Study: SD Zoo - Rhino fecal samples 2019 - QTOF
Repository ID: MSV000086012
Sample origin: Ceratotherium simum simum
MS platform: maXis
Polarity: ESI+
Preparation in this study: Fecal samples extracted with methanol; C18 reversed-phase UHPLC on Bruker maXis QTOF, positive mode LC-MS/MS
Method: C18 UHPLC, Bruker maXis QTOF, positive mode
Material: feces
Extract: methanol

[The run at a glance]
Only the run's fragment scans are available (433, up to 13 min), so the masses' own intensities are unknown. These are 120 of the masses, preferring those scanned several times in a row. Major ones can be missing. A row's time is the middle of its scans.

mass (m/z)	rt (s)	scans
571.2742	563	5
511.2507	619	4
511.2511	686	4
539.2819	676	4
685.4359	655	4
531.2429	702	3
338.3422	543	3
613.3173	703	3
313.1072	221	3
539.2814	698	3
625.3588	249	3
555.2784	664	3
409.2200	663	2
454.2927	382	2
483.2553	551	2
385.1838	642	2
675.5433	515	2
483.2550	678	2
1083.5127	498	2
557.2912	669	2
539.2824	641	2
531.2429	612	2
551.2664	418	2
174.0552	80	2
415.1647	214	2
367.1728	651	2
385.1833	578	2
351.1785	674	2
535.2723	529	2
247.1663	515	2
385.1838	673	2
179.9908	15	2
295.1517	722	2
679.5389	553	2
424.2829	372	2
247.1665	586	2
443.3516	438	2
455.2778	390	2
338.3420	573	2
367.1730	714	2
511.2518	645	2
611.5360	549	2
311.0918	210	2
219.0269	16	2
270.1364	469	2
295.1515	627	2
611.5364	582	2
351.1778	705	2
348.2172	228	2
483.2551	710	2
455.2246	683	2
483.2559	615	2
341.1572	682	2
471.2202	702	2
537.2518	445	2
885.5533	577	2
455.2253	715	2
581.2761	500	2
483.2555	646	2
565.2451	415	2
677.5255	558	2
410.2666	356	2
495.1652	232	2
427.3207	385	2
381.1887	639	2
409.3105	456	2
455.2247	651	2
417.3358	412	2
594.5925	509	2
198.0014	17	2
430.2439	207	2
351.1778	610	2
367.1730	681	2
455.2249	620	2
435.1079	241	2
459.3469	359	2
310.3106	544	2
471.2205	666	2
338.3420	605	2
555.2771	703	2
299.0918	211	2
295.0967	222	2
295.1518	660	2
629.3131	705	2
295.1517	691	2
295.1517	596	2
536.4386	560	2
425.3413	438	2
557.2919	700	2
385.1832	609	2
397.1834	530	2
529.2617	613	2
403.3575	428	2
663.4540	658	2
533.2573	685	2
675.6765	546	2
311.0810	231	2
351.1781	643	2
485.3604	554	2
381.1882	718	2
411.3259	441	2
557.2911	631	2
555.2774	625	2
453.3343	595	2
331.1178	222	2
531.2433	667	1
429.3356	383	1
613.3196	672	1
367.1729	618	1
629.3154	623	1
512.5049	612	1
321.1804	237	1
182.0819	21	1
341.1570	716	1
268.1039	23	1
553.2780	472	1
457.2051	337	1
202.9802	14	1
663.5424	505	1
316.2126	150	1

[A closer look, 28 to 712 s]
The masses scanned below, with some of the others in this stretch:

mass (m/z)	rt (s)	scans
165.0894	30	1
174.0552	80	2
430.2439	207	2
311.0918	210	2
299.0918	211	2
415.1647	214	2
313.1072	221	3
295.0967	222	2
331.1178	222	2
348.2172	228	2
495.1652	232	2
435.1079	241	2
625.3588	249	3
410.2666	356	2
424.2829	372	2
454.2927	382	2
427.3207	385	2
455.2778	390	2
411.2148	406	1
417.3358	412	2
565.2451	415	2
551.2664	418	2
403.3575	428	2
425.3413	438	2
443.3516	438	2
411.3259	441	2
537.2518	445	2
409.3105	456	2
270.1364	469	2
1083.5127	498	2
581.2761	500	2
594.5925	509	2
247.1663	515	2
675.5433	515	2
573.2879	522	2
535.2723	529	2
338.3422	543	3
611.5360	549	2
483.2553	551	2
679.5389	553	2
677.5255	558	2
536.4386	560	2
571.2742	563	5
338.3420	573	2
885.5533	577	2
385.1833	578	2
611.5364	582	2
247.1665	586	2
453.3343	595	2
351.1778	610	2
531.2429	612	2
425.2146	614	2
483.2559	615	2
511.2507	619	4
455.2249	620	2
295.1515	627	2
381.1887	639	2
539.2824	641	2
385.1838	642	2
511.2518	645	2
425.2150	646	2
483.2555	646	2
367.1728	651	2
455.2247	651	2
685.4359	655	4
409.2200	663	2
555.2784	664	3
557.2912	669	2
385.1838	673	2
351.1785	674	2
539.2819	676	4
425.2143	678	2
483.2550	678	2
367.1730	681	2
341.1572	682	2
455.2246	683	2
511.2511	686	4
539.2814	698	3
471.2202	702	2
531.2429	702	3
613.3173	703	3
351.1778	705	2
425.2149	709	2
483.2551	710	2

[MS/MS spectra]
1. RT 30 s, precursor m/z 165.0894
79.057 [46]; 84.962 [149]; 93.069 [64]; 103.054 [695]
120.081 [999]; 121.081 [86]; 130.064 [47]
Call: Fragments with one fitting formula: 120.081 C8H10N+, 103.054 C8H7+. Commonly read as 120.081 (phenylalanine immonium), though other structures fit.

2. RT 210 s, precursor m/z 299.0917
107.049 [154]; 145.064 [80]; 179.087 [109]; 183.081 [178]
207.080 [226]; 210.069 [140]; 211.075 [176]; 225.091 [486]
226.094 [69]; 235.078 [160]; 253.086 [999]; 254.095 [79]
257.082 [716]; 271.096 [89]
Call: The ion is C17H15O5+.
Peaks: 271.096: C16H15O4+ (CO lost) | 257.082: C15H13O4+ (C2H2O lost) | 253.086: C16H13O3+ (CH2O2 lost) | 225.091: C15H13O2+ (C2H2O3 lost) | 211.075: C14H11O2+ (C3H4O3 lost) | 207.080: C15H11O+ (C2H4O4 lost) | 183.081: C13H11O+ (C4H4O4 lost) | 179.087: C14H11+ (C3H4O5 lost) | 145.064: C10H9O+ (C7H6O4 lost) | 107.049: C7H7O+ (C10H8O4 lost)

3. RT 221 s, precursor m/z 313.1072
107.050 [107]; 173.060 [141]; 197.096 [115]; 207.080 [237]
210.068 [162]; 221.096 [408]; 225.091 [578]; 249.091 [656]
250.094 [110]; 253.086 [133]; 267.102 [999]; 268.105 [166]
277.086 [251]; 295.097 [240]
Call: C18H17O5+; most likely C18H16O5 as [M+H]+. No structure assigned.
Peaks: 295.097: C18H15O4+ (H2O lost) | 277.086: C18H13O3+ (2 H2O lost) | 267.102: C17H15O3+ (CH2O2 lost) | 253.086: C16H13O3+ (C2H4O2 lost) | 249.091: C17H13O2+ (CH2O2 + H2O lost) | 225.091: C15H13O2+ (C3H4O3 lost) | 221.096: C16H13O+ (C2H4O4 lost) | 207.080: C15H11O+ (C3H6O4 lost) | 197.096: C14H13O+ (C4H4O4 lost) | 173.060: C11H9O2+ (C7H8O3 lost) | 107.050: C7H7O+

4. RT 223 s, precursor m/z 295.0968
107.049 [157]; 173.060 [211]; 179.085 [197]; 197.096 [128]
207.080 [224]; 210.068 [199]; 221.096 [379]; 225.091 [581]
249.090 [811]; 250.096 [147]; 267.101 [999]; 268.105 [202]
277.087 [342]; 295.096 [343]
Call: Elutes with scan 3, and the two masses fit one molecule, C18H16O5, as [M+H]+ there and [M+H-H2O]+ here. That would make the ion C18H15O4+.
Peaks: 295.096: C18H15O4+ precursor | 277.087: C18H13O3+ (H2O lost) | 267.101: C17H15O3+ (CO lost) | 249.090: C17H13O2+ (CH2O2 lost) | 225.091: C15H13O2+ (C3H2O2 lost) | 221.096: C16H13O+ (C2H2O3 lost) | 207.080: C15H11O+ (C3H4O3 lost) | 197.096: C14H13O+ (C4H2O3 lost) | 179.085: C14H11+ (C4H4O4 lost) | 173.060: C11H9O2+ (C7H6O2 lost) | 107.049: C7H7O+ (C11H8O3 lost)

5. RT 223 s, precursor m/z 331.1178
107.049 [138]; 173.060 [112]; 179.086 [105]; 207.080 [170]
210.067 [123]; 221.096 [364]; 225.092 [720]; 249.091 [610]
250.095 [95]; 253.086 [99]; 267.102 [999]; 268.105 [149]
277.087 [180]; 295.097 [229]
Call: C18H19O6+; most likely C18H18O6 as [M+H]+. No structure assigned.
Peaks: 295.097: C18H15O4+ (2 H2O lost) | 277.087: C18H13O3+ (3 H2O lost) | 267.102: C17H15O3+ (CH2O2 + H2O lost) | 253.086: C16H13O3+ (C2H6O3 lost) | 249.091: C17H13O2+ | 225.092: C15H13O2+ (C3H6O4 lost) | 221.096: C16H13O+ (C2H6O5 lost) | 207.080: C15H11O+ (C3H8O5 lost) | 179.086: C14H11+ (C4H8O6 lost) | 173.060: C11H9O2+ (C7H10O4 lost) | 107.049: C7H7O+

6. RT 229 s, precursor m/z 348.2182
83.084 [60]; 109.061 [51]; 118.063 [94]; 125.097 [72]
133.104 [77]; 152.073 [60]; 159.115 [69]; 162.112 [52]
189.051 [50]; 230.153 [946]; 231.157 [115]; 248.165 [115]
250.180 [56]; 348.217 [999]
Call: The ion is C20H30NO4+.
Peaks: 348.217: C20H30NO4+ precursor | 250.180: C15H24NO2+ (C5H6O2 lost) | 248.165: C15H22NO2+ (C5H8O2 lost) | 230.153: C15H20NO+ (C5H10O3 lost) | 162.112: C7H16NO3+ (C13H14O lost) | 125.097: C8H13O+ | 83.084: C6H11+

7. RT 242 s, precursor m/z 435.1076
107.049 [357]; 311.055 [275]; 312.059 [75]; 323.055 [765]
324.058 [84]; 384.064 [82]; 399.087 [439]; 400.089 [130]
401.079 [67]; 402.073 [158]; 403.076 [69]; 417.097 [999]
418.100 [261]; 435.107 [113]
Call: C24H19O8+; most likely C24H18O8 as [M+H]+. No structure assigned.
Peaks: 435.107: C24H19O8+ precursor | 417.097: C24H17O7+ (H2O lost) | 399.087: C24H15O6+ (2 H2O lost) | 323.055: C18H11O6+ (C6H8O2 lost) | 311.055: C17H11O6+ (C7H8O2 lost) | 107.049: C7H7O+

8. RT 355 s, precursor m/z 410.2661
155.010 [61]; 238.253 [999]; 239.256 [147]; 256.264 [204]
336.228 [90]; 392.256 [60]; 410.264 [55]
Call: Lipid LPE O-14:1 (C19H40NO6P, [M+H]+); chains and positions are not fixed.
Peaks: 410.264: C19H41NO6P+ precursor | 392.256: C19H39NO5P+ (H2O lost) | 336.228: C16H35NO4P+ (C3H6O2 lost) | 256.264: C16H34NO+ (C3H7O5P lost) | 238.253: C16H32N+ (C3H9O6P lost) | 155.010: C3H8O5P+

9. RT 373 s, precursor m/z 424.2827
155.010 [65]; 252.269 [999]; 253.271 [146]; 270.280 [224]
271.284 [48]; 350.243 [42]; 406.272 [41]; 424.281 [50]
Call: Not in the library, but it fragments like LPE O-16:1 offset by -14.0157 = -CH2. 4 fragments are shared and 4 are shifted. Ion C20H43NO6P+, neutral C20H42NO6P. Likely change: one CH2 fewer (demethylated form or lower homolog). The scaffold is a hypothesis.
Peaks: 424.281: C20H43NO6P+ precursor | 406.272: C20H41NO5P+ (H2O lost) | 350.243: C17H37NO4P+ (C3H6O2 lost) | 270.280: C17H36NO+ (C3H7O5P lost) | 252.269: C17H34N+ (C3H9O6P lost) | 155.010: C3H8O5P+

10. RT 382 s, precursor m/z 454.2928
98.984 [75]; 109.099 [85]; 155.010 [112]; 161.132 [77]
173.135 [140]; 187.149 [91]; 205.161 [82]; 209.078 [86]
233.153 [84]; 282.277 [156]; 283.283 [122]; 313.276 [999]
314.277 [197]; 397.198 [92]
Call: Lipid: LPE 16:0 (C21H44NO7P, [M+H]+).
Peaks: 313.276: C19H37O3+ (C2H8NO4P lost) | 282.277: C18H36NO+ (C3H9O6P lost) | 233.153: C15H21O2+ | 187.149: C14H19+ | 161.132: C12H17+ | 155.010: C3H8O5P+ | 98.984: H4O4P+

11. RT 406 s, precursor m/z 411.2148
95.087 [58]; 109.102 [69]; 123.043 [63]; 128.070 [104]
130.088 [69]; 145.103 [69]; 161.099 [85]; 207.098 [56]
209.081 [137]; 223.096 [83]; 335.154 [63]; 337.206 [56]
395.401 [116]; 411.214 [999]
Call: Best ion formula, uncertain: C23H32NaO5+.

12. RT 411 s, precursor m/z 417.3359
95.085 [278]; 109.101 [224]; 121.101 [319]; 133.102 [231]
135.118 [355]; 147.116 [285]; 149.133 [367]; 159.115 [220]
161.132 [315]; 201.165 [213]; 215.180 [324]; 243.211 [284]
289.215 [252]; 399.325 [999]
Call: The ion is C27H45O3+. Likely class: Steroids and steroid derivatives.
Peaks: 399.325: C27H43O2+ (H2O lost) | 289.215: C19H29O2+ (C8H16O lost) | 243.211: C18H27+ (C9H18O3 lost) | 215.180: C16H23+ | 201.165: C15H21+ | 161.132: C12H17+ | 149.133: C11H17+ | 147.116: C11H15+ | 135.118: C10H15+ | 133.102: C10H13+ | 121.101: C9H13+ | 109.101: C8H13+ | 95.085: C7H11+

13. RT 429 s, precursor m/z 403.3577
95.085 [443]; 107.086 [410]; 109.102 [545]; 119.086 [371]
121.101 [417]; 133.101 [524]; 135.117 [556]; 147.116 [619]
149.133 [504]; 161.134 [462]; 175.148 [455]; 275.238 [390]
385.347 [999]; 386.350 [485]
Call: The ion is C27H47O2+. Likely class: Steroids and steroid derivatives.
Peaks: 385.347: C27H45O+ (H2O lost) | 275.238: C19H31O+ (C8H16O lost) | 175.148: C13H19+ | 161.134: C12H17+ | 149.133: C11H17+ | 147.116: C11H15+ | 135.117: C10H15+ | 133.101: C10H13+ | 121.101: C9H13+ | 119.086: C9H11+ | 109.102: C8H13+ | 107.086: C8H11+ | 95.085: C7H11+
Ranked candidates for C27H46O2 [M+H]+: 26-hydroxycholesterol, CC(CO)CCCC(C)C1CCC2C3CC=C4CC(O)CCC4(C)C3CCC12C (0.20) | cholest-5-ene-3beta,24-diol, CC(C)C(O)CCC(C)C1CCC2C3CC=C4CC(O)CCC4(C)C3CCC12C (0.09) | 25-Hydroxycholesterol, CC(CCCC(C)(C)O)C1CCC2C3CC=C4CC(O)CCC4(C)C3CCC12C (0.04) | something else (0.67)

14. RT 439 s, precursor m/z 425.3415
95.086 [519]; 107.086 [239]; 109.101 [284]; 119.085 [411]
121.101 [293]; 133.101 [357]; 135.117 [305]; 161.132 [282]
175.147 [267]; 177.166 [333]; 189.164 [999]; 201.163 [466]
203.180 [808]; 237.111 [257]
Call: The ion is C29H45O2+. Likely class: Prenol lipids.
Peaks: 203.180: C15H23+ | 201.163: C15H21+ | 189.164: C14H21+ | 175.147: C13H19+ | 161.132: C12H17+ | 135.117: C10H15+ | 133.101: C10H13+ | 121.101: C9H13+ | 119.085: C9H11+ | 109.101: C8H13+ | 107.086: C8H11+ | 95.086: C7H11+

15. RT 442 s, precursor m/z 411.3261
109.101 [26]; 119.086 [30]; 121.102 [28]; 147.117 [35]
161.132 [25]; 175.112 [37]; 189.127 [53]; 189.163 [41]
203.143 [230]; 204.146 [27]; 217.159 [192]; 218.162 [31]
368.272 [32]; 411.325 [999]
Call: The ion is C28H43O2+.
Peaks: 411.325: C28H43O2+ precursor | 217.159: C15H21O+ (C13H22O lost) | 203.143: C14H19O+ | 189.163: C14H21+ | 189.127: C13H17O+ | 175.112: C12H15O+ | 161.132: C12H17+ | 147.117: C11H15+ | 121.102: C9H13+ | 119.086: C9H11+ | 109.101: C8H13+

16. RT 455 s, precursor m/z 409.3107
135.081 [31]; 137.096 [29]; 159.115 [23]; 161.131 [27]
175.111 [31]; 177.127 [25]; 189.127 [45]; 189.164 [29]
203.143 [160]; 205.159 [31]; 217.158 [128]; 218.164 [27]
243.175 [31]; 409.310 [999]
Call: C28H41O2+; most likely C28H40O2 as [M+H]+. No structure assigned.
Peaks: 409.310: C28H41O2+ precursor | 243.175: C17H23O+ (C11H18O lost) | 217.158: C15H21O+ (C13H20O lost) | 205.159: C14H21O+ | 203.143: C14H19O+ | 189.164: C14H21+ | 189.127: C13H17O+ | 177.127: C12H17O+ | 175.111: C12H15O+ | 161.131: C12H17+ | 137.096: C9H13O+ | 135.081: C9H11O+
Ranked candidates for C28H40O2 [M+H]+: CC1CC(=O)CC2(C)C1CCC1(C)C2CC=C2C3=C(CCC(C)(C)C3=O)CCC21C (0.25) | CC1(C)CC(=O)C2=C(C1)C1=CCC3C(C)(CCC4C(C)(C)C(=O)CCC43C)C1CC2 (0.13) | something else (0.62)

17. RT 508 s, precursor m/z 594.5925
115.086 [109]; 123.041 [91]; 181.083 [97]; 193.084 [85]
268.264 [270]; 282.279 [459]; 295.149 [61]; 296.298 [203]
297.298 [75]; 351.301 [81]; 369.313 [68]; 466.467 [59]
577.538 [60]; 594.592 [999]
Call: Fragments with one fitting formula: 115.086 C5H11N2O+.

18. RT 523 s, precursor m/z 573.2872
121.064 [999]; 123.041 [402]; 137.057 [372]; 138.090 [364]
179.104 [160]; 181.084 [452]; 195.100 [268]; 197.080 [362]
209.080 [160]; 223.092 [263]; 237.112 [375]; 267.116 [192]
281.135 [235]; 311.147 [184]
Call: Not annotated.

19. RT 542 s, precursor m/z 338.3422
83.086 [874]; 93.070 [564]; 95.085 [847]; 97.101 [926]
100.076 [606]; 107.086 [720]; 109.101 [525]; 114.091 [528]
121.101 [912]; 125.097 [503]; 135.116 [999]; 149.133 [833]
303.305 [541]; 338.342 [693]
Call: The ion is C22H44NO+. Likely class: Fatty Acyls.
Peaks: 338.342: C22H44NO+ precursor | 303.305: C22H39+ (H2O + NH3 lost) | 149.133: C11H17+ | 135.116: C10H15+ | 125.097: C8H13O+ | 121.101: C9H13+ | 114.091: C6H12NO+ | 109.101: C8H13+ | 107.086: C8H11+ | 100.076: C5H10NO+ | 97.101: C7H13+ | 95.085: C7H11+ | 93.070: C7H9+ | 83.086: C6H11+

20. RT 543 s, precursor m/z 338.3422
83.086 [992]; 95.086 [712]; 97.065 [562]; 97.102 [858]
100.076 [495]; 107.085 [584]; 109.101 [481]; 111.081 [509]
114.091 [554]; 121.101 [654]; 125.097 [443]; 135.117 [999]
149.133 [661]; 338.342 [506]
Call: The ion is C22H44NO+. Likely class: Fatty Acyls.
Peaks: 338.342: C22H44NO+ precursor | 149.133: C11H17+ | 135.117: C10H15+ | 125.097: C8H13O+ | 121.101: C9H13+ | 114.091: C6H12NO+ | 111.081: C7H11O+ | 109.101: C8H13+ | 107.085: C8H11+ | 100.076: C5H10NO+ | 97.102: C7H13+ | 97.065: C6H9O+ | 95.086: C7H11+ | 83.086: C6H11+

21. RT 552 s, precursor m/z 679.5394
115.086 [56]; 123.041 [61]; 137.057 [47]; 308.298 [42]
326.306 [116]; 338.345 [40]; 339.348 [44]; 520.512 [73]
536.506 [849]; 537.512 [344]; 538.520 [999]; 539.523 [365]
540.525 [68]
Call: Lipid PE-Cer 34:0;O3 (C36H75N2O7P, [M+H]+); chains and positions are not fixed.
Peaks: 538.520: C34H68NO3+ (C2H8NO4P lost) | 536.506: C34H66NO3+ | 326.306: C20H40NO2+ | 115.086: C5H11N2O+

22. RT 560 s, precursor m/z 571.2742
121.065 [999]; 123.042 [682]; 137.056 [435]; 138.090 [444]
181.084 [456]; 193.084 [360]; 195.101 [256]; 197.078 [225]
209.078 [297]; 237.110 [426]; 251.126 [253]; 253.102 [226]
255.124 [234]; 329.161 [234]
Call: C26H44NaO12+; most likely C26H44O12 as [M+Na]+. No structure assigned. This scan alone may not settle the call.
Peaks: 329.161: C16H25O7+ | 253.102: C20H13+

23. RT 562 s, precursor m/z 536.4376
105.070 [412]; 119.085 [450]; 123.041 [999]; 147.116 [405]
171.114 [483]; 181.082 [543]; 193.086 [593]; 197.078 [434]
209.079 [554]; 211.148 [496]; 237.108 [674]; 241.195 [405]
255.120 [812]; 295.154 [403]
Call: Fragments with one fitting formula: 119.085 C9H11+, 105.070 C8H9+.

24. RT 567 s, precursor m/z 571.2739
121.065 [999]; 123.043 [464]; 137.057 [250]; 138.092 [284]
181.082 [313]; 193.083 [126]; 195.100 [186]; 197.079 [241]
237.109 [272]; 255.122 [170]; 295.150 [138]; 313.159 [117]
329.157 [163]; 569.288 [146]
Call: Best ion formula, uncertain: C26H44NaO12+. This scan alone may not settle the call.

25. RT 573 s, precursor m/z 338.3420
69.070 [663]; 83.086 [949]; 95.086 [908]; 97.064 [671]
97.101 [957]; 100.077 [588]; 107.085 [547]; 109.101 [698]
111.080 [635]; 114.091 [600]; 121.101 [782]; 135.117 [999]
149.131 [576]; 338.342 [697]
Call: C22H44NO+; most likely C22H43NO as [M+H]+. No structure assigned.
Peaks: 338.342: C22H44NO+ precursor | 149.131: C11H17+ | 135.117: C10H15+ | 121.101: C9H13+ | 114.091: C6H12NO+ | 111.080: C7H11O+ | 109.101: C8H13+ | 107.085: C8H11+ | 100.077: C5H10NO+ | 97.101: C7H13+ | 97.064: C6H9O+ | 95.086: C7H11+ | 83.086: C6H11+ | 69.070: C5H9+

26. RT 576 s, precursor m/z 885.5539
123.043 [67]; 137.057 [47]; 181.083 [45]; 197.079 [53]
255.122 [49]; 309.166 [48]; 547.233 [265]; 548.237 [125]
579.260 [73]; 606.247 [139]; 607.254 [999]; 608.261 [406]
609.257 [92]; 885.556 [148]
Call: C55H73N4O6+; most likely C55H72N4O6 as [M+H]+. No structure assigned.
Peaks: 885.556: C55H73N4O6+ precursor | 607.254: C35H35N4O6+ | 579.260: C34H35N4O5+ | 547.233: C33H31N4O4+ | 309.166: C24H21+

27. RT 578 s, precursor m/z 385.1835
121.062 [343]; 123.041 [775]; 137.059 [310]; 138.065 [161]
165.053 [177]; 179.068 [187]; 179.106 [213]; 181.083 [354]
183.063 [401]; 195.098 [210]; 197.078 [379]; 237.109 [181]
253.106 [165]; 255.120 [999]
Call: Best ion formula, uncertain: C17H30NaO8+.
Peaks: 253.106: C11H18NaO5+ (C6H12O3 lost) | 179.106: C11H15O2+ | 165.053: C7H10NaO3+

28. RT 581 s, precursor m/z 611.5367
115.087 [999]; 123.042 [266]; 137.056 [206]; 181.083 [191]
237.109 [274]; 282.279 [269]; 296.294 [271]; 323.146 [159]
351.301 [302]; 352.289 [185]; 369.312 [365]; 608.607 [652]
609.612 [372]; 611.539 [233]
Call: Tentatively 5-amino-2-(7-nonadecanoyloxydodecanoylamino)pentanoic acid, CCCCCCCCCCCCCCCCCCC(=O)OC(CCCCC)CCCCCC(=O)NC(CCCN)C(=O)O or a related isomer (C36H70N2O5, [M+H]+).
Peaks: 611.539: C36H71N2O5+ precursor | 369.312: C21H41N2O3+ | 351.301: C21H39N2O2+ | 296.294: C19H38NO+ | 282.279: C18H36NO+ | 115.087: C5H11N2O+

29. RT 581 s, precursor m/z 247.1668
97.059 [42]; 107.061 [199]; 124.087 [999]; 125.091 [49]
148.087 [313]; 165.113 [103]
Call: Best ion formula, uncertain: C12H19N6+.
Peaks: 165.113: C8H13N4+ (C4H6N2 lost) | 148.087: C8H10N3+ (C4H9N3 lost) | 124.087: C6H10N3+ (C6H9N3 lost) | 107.061: C6H7N2+ (C6H12N4 lost)

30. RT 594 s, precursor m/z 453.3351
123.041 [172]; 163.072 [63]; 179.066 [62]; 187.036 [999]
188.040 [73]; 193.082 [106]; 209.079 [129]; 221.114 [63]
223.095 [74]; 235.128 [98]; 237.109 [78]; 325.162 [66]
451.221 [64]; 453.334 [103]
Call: Best ion formula, uncertain: C28H46NaO3+.
Peaks: 453.334: C28H46NaO3+ precursor | 221.114: C11H18NaO3+ | 187.036: C9H8NaO3+ | 163.072: C8H12NaO2+
Ranked candidates for C28H46O3 [M+Na]+: Cc1cc(O)c(C=O)c2c1OC(C)(CCCC(C)CCCC(C)CCCC(C)C)CC2 (0.11) | CC(=CCC1=C(O)C(C)=C(C)C(=O)C1=O)CCCC(C)CCCC(C)CCCC(C)C (0.06) | Cc1c(O)cc2c(c1C)OC(C)(CCCC(C)CCCC(C)CCCC(C)C)CC2=O (0.05) | CC(=O)c1c(O)ccc2c1OC(C)(CCCC(C)CCCC(C)CCCC(C)C)CC2 (0.05) | Cc1c(O)cc2c(c1C=O)OC(C)(CCCC(C)CCCC(C)CCCC(C)C)CC2 (0.05) | something else (0.68)

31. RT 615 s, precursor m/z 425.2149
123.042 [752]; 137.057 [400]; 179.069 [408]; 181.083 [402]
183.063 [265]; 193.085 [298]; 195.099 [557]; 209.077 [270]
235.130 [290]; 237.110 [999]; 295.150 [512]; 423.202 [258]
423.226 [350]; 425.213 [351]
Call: C20H34NaO8+; most likely C20H34O8 as [M+Na]+. No structure assigned.

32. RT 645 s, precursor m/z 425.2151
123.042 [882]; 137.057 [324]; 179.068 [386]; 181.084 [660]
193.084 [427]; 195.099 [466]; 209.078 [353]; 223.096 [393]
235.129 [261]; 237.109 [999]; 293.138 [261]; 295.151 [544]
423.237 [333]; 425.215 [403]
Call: C20H34NaO8+; most likely C20H34O8 as [M+Na]+. No structure assigned.
Peaks: 425.215: C20H34NaO8+ precursor | 293.138: C14H22NaO5+ (C6H12O3 lost)

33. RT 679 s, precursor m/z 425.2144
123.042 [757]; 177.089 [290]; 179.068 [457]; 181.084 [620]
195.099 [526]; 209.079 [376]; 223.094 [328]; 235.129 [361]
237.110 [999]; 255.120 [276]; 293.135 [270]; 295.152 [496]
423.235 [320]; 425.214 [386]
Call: C20H34NaO8+; most likely C20H34O8 as [M+Na]+. No structure assigned.
Peaks: 425.214: C20H34NaO8+ precursor | 293.135: C14H22NaO5+ (C6H12O3 lost) | 177.089: C9H14NaO2+

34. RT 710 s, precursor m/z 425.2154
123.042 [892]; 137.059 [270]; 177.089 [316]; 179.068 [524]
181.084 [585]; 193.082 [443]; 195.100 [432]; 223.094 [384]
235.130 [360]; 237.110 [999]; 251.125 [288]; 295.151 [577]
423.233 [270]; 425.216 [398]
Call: C20H34NaO8+; most likely C20H34O8 as [M+Na]+. No structure assigned.
Peaks: 425.216: C20H34NaO8+ precursor | 251.125: C12H20NaO4+ (C8H14O4 lost) | 177.089: C9H14NaO2+

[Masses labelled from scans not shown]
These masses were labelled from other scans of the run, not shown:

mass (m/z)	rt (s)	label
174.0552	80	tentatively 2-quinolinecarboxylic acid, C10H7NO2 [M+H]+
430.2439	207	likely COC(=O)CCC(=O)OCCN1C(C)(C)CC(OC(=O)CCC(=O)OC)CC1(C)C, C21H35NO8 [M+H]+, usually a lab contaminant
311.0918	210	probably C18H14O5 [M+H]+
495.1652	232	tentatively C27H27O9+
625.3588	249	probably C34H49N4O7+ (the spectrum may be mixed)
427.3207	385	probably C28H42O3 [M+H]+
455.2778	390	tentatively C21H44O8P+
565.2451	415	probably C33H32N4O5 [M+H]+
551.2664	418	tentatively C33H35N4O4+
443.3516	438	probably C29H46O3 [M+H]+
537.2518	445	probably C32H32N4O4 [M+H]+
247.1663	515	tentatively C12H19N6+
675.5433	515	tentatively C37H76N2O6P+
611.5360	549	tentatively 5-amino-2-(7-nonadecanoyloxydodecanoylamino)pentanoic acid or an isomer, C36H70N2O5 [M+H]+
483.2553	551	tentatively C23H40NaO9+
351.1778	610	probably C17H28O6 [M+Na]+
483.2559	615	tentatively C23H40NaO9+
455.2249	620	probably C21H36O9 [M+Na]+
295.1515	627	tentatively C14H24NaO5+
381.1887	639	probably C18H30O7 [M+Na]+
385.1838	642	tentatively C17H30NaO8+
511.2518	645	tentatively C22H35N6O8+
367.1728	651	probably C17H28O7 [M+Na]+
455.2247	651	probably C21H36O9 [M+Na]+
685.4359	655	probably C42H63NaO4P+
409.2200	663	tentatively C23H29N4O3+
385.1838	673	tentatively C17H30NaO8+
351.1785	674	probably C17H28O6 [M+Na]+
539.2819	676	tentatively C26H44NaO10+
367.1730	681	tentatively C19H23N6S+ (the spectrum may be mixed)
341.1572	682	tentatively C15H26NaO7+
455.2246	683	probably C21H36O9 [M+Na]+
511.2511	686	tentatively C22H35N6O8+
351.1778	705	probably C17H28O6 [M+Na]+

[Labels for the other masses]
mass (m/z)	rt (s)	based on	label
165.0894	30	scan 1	unknown
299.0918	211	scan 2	C17H15O5+
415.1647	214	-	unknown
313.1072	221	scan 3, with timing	probably [M+H-H2O]+ of the molecule that gives 331.1178 (C18H18O6)
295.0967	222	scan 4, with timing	probably [M+H-2H2O]+ of the molecule that gives 331.1178 (C18H18O6)
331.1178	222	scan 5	probably C18H18O6 [M+H]+
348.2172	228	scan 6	C20H30NO4+
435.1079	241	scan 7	probably C24H18O8 [M+H]+
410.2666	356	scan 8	LPE O-14:1, C19H40NO6P [M+H]+
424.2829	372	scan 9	C20H43NO6P+
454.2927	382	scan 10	LPE 16:0, C21H44NO7P [M+H]+
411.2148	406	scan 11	tentatively C23H32NaO5+
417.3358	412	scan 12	C27H45O3+
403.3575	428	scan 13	C27H47O2+
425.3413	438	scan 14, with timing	probably [M+H-H2O]+ of the molecule that gives 443.3516 (C29H46O3)
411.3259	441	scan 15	C28H43O2+
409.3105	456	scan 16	probably C28H40O2 [M+H]+
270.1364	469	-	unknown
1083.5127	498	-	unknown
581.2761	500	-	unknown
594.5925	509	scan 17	unknown
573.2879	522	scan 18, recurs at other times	unknown (perhaps background, or a peak's tail)
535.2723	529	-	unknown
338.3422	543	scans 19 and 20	C22H44NO+
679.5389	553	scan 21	PE-Cer 34:0;O3, C36H75N2O7P [M+H]+
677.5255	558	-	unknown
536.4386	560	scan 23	unknown
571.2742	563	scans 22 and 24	probably C26H44O12 [M+Na]+
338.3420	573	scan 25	probably C22H43NO [M+H]+
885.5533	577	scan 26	probably C55H72N4O6 [M+H]+
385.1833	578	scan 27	tentatively C17H30NaO8+
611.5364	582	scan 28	tentatively 5-amino-2-(7-nonadecanoyloxydodecanoylamino)pentanoic acid or an isomer, C36H70N2O5 [M+H]+
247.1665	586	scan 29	tentatively C12H19N6+
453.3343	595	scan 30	tentatively C28H46NaO3+
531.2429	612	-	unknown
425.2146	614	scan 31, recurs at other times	probably C20H34O8 [M+Na]+ (perhaps background, or a peak's tail)
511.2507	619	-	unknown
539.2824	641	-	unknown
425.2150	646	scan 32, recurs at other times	probably C20H34O8 [M+Na]+ (perhaps background, or a peak's tail)
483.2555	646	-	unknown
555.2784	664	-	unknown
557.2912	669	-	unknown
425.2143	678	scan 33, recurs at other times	probably C20H34O8 [M+Na]+ (perhaps background, or a peak's tail)
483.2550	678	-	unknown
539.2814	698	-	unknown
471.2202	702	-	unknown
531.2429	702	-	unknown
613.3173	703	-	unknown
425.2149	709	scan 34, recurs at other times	probably C20H34O8 [M+Na]+ (perhaps background, or a peak's tail)
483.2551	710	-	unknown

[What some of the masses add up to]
- At 222 s, 3 masses probably come from one molecule, C18H18O6: 331.1178 [M+H]+, 313.1072 [M+H-H2O]+ and 295.0967 [M+H-2H2O]+.
- At 438 s, 2 masses probably come from one molecule, C29H46O3: 443.3516 [M+H]+ and 425.3413 [M+H-H2O]+.